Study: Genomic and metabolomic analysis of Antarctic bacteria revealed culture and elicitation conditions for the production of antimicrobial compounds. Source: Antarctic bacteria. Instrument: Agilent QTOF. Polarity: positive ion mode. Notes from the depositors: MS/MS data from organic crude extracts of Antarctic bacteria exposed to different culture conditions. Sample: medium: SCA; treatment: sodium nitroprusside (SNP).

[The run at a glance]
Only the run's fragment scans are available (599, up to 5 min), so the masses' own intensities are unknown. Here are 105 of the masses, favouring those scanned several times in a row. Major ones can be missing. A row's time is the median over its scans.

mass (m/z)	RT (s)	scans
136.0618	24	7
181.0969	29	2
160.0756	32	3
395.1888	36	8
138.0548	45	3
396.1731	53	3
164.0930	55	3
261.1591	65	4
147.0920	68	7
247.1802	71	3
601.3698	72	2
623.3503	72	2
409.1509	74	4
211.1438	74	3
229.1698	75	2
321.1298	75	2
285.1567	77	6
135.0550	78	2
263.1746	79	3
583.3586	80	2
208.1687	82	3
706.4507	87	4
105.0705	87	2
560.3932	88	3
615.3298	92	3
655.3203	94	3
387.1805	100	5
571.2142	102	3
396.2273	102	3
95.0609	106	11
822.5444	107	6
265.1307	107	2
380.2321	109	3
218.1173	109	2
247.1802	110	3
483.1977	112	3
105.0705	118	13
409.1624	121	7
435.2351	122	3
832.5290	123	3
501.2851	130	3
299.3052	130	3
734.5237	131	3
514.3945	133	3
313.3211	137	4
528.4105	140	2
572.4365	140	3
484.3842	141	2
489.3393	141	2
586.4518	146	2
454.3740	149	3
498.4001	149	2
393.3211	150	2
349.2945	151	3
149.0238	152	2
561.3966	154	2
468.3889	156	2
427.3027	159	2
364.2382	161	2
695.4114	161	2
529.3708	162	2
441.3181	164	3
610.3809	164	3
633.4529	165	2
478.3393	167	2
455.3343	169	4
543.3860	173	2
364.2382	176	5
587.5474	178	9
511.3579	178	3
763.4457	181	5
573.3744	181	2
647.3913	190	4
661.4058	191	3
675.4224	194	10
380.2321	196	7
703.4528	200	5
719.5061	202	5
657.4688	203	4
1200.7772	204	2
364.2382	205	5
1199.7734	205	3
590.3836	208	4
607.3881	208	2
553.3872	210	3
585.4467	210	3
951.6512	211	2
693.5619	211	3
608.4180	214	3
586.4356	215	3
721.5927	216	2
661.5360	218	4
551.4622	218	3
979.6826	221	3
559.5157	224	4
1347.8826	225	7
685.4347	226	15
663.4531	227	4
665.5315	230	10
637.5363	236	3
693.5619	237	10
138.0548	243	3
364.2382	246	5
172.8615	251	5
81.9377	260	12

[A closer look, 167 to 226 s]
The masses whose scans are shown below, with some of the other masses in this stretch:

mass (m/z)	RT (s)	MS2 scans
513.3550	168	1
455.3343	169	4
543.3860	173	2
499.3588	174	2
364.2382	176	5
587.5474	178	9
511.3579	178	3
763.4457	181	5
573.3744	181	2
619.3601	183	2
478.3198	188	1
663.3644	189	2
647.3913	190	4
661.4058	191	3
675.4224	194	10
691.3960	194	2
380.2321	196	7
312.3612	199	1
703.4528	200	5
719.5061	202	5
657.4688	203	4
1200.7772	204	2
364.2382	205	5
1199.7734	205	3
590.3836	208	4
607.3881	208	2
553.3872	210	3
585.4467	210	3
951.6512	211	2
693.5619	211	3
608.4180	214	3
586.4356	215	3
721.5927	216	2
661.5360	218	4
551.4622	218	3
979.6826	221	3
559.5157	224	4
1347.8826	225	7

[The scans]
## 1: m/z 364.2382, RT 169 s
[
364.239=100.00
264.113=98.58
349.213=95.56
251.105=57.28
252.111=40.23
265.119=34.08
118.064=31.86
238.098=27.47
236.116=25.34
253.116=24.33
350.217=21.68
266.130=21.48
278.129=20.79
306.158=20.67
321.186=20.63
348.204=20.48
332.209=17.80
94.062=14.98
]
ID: Ion formula probably C23H30N3O+. This scan alone may not settle the call.
Peak assignments: m/z 118.064 C8H8N+; m/z 236.116 C15H14N3+; m/z 238.098 C14H12N3O+; m/z 252.111 C15H14N3O+; m/z 264.113 C16H14N3O+; m/z 266.130 C16H16N3O+ (loss of C7H14); m/z 278.129 C17H16N3O+ (loss of C6H14); m/z 306.158 C19H20N3O+ (loss of C4H10); m/z 332.209 C22H26N3+ (loss of CH4O); m/z 348.204 C22H26N3O+ (loss of CH4); m/z 364.239 precursor

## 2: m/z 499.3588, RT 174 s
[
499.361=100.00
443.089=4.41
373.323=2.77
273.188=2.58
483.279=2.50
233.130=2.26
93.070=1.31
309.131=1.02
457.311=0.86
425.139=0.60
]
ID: Precursor loses C3H6 to 457.311. Low-mass fragments fit 93.070 C7H9+.

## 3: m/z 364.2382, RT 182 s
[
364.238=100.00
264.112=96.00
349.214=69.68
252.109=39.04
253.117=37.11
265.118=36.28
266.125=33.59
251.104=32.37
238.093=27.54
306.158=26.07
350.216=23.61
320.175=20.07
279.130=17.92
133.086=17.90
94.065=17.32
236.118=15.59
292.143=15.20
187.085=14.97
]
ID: Ion formula probably C23H30N3O+. This scan alone may not settle the call.
Peak assignments: m/z 94.065 C6H8N+; m/z 187.085 C11H11N2O+; m/z 236.118 C15H14N3+; m/z 264.112 C16H14N3O+; m/z 266.125 C16H16N3O+ (loss of C7H14); m/z 292.143 C18H18N3O+ (loss of C5H12); m/z 306.158 C19H20N3O+ (loss of C4H10); m/z 320.175 C20H22N3O+ (loss of C3H8); m/z 364.238 precursor

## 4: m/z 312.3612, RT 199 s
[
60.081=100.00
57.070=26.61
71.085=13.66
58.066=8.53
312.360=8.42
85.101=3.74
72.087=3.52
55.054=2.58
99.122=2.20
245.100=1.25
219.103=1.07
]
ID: Likely trimethyl(octadecyl)azanium, CCCCCCCCCCCCCCCCCC[N+](C)(C)C or a close isomer (C21H46N, [M]+).
Peak assignments: m/z 57.070 C4H9+; m/z 58.066 C3H8N+; m/z 60.081 C3H10N+; m/z 71.085 C5H11+; m/z 312.360 precursor

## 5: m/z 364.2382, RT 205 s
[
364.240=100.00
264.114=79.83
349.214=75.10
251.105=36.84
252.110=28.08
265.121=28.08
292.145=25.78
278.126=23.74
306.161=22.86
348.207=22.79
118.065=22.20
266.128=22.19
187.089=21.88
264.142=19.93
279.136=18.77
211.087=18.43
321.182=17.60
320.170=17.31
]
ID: Ion formula probably C23H30N3O+. This scan alone may not settle the call.
Peak assignments: m/z 118.065 C8H8N+; m/z 211.087 C13H11N2O+; m/z 252.110 C15H14N3O+; m/z 264.114 C16H14N3O+; m/z 266.128 C16H16N3O+ (loss of C7H14); m/z 278.126 C17H16N3O+ (loss of C6H14); m/z 292.145 C18H18N3O+ (loss of C5H12); m/z 306.161 C19H20N3O+ (loss of C4H10); m/z 348.207 C22H26N3O+ (loss of CH4); m/z 364.240 precursor

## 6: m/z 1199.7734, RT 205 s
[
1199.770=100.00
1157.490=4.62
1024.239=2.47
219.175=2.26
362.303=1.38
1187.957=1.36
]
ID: Ion formula probably C73H108NaO12+. This scan alone may not settle the call.

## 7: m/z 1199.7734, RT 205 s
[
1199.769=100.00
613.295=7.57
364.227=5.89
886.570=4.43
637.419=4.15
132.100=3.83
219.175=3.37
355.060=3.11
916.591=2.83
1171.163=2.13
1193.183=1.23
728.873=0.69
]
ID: Ion formula C73H108NaO12+; adduct and structure open. This scan alone may not settle the call.

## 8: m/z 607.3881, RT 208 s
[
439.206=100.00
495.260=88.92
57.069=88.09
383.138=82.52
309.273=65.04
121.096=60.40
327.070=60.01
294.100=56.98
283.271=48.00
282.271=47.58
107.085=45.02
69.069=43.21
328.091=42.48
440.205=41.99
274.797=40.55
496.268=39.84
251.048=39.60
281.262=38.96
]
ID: Ion formula probably C38H56O4P+. This scan alone may not settle the call.

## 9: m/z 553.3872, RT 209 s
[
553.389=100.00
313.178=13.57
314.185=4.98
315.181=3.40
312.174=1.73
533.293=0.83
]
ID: Ion formula probably C30H58NaO5S+.
Ranked candidates for C30H58O5S [M+Na]+: Didodecyl 3,3'-sulphinylbispropionate, CCCCCCCCCCCCOC(=O)CC[S+]([O-])CCC(=O)OCCCCCCCCCCCC 0.35; not listed 0.65
Peak assignments: m/z 313.178 C15H30NaO3S+; m/z 553.389 precursor

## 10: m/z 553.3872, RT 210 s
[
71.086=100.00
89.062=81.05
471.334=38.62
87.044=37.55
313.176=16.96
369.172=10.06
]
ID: Tentatively vitamin e succinate, Cc1c(C)c2c(c(C)c1OC(=O)CCC(=O)O)CCC(C)(CCCC(C)CCCC(C)CCCC(C)C)O2 or a related isomer (C33H54O5, [M+Na]+). This scan alone may not settle the call.
Peak assignments: m/z 71.086 C5H11+; m/z 87.044 C4H7O2+

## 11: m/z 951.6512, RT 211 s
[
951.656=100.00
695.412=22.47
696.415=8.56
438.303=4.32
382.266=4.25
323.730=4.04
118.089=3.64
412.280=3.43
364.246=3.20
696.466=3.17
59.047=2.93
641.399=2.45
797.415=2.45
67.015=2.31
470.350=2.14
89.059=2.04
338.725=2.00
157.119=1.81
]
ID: Low-mass fragments fit 89.059 C4H9O2+, 59.047 C3H7O+.

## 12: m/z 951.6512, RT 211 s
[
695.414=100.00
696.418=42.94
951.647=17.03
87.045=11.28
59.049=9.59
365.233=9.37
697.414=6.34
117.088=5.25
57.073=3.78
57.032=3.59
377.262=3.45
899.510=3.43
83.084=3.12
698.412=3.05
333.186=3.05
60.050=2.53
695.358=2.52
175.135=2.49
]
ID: Low-mass fragments fit 87.045 C4H7O2+, 59.049 C3H7O+.

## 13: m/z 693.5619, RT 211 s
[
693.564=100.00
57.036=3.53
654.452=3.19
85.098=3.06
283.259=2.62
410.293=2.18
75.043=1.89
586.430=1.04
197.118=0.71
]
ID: Ion formula probably C40H78NaO7+. This scan alone may not settle the call.

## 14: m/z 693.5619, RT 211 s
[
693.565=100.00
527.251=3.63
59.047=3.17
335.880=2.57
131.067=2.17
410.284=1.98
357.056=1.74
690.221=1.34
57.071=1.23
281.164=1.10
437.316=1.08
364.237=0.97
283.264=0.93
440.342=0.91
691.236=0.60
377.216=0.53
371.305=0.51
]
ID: Ion formula probably C40H78NaO7+. This scan alone may not settle the call.

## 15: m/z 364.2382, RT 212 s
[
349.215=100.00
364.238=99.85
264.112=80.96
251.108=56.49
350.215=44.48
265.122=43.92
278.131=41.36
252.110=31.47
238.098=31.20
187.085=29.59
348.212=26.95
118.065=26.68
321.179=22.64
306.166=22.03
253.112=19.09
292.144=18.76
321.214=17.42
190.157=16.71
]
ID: Ion formula probably C23H30N3O+. This scan alone may not settle the call.
Peak assignments: m/z 118.065 C8H8N+; m/z 187.085 C11H11N2O+; m/z 190.157 C13H20N+; m/z 238.098 C14H12N3O+; m/z 252.110 C15H14N3O+; m/z 264.112 C16H14N3O+; m/z 292.144 C18H18N3O+ (loss of C5H12); m/z 364.238 precursor

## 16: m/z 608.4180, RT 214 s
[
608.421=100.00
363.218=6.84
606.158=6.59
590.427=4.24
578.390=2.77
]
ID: Ion formula probably C36H60NNaO3P+. Another ion of the same compound would help confirm this.

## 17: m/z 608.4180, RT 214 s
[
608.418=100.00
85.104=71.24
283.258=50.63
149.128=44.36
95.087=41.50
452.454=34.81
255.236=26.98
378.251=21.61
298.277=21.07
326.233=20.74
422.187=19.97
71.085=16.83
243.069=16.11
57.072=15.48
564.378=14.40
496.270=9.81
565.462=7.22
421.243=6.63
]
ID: Ion formula probably C36H60NNaO3P+. Another ion of the same compound would help confirm this.

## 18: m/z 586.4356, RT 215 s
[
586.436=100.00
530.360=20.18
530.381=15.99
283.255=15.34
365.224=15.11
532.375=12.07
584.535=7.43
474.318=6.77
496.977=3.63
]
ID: Ion formula probably C36H61NO3P+. This scan alone may not settle the call.

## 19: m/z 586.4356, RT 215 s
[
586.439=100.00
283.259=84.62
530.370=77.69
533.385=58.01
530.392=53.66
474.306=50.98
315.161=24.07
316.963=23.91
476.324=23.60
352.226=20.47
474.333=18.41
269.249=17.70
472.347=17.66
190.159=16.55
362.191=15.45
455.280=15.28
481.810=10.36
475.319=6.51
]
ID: Ion formula probably C36H61NO3P+. This scan alone may not settle the call.

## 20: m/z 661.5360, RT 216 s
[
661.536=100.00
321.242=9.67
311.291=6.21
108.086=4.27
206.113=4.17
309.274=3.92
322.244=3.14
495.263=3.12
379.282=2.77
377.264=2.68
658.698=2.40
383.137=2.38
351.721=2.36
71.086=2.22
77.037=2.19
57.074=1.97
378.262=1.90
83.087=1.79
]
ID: Ion formula probably C39H74NaO6+. This scan alone may not settle the call.
Peak assignments: m/z 71.086 C5H11+; m/z 83.087 C6H11+; m/z 309.274 C18H38NaO2+; m/z 311.291 C20H39O2+; m/z 377.264 C21H38NaO4+; m/z 661.536 precursor

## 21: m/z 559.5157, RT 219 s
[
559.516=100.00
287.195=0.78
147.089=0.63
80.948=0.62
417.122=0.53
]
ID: Ion C34H68N2NaO2+, likely [M+Na]+ of C34H68N2O2; structure open. Another ion of the same compound would help confirm this.
Peak assignments: m/z 147.089 C7H12N2Na+; m/z 559.516 precursor

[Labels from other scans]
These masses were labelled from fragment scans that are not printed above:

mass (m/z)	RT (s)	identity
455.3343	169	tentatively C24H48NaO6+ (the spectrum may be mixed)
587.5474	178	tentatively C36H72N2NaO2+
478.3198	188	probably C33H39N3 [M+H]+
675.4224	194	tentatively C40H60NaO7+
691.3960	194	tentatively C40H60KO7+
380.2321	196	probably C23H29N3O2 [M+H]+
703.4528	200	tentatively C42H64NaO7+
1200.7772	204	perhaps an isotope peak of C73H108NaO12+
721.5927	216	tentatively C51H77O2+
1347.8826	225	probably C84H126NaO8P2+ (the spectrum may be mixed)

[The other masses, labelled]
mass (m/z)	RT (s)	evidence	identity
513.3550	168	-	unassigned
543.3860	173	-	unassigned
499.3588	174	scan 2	unassigned
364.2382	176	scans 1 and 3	tentatively C23H30N3O+
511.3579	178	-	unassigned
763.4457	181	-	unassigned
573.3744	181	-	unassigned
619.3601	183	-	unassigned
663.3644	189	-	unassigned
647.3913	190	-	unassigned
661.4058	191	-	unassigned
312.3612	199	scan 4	likely trimethyl(octadecyl)azanium or an isomer, C21H46N [M]+, usually a lab contaminant
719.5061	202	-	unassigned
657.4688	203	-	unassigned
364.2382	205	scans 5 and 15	tentatively C23H30N3O+
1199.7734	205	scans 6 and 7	tentatively C73H108NaO12+
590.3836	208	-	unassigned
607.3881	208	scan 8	tentatively C38H56O4P+
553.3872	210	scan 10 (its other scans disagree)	tentatively vitamin e succinate or an isomer, C33H54O5 [M+Na]+
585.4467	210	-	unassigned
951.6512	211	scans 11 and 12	unassigned
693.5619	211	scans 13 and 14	tentatively C40H78NaO7+
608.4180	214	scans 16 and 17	tentatively C36H60NNaO3P+
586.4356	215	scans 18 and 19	tentatively C36H61NO3P+
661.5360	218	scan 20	tentatively C39H74NaO6+
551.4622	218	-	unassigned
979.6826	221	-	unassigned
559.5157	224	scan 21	probably C34H68N2O2 [M+Na]+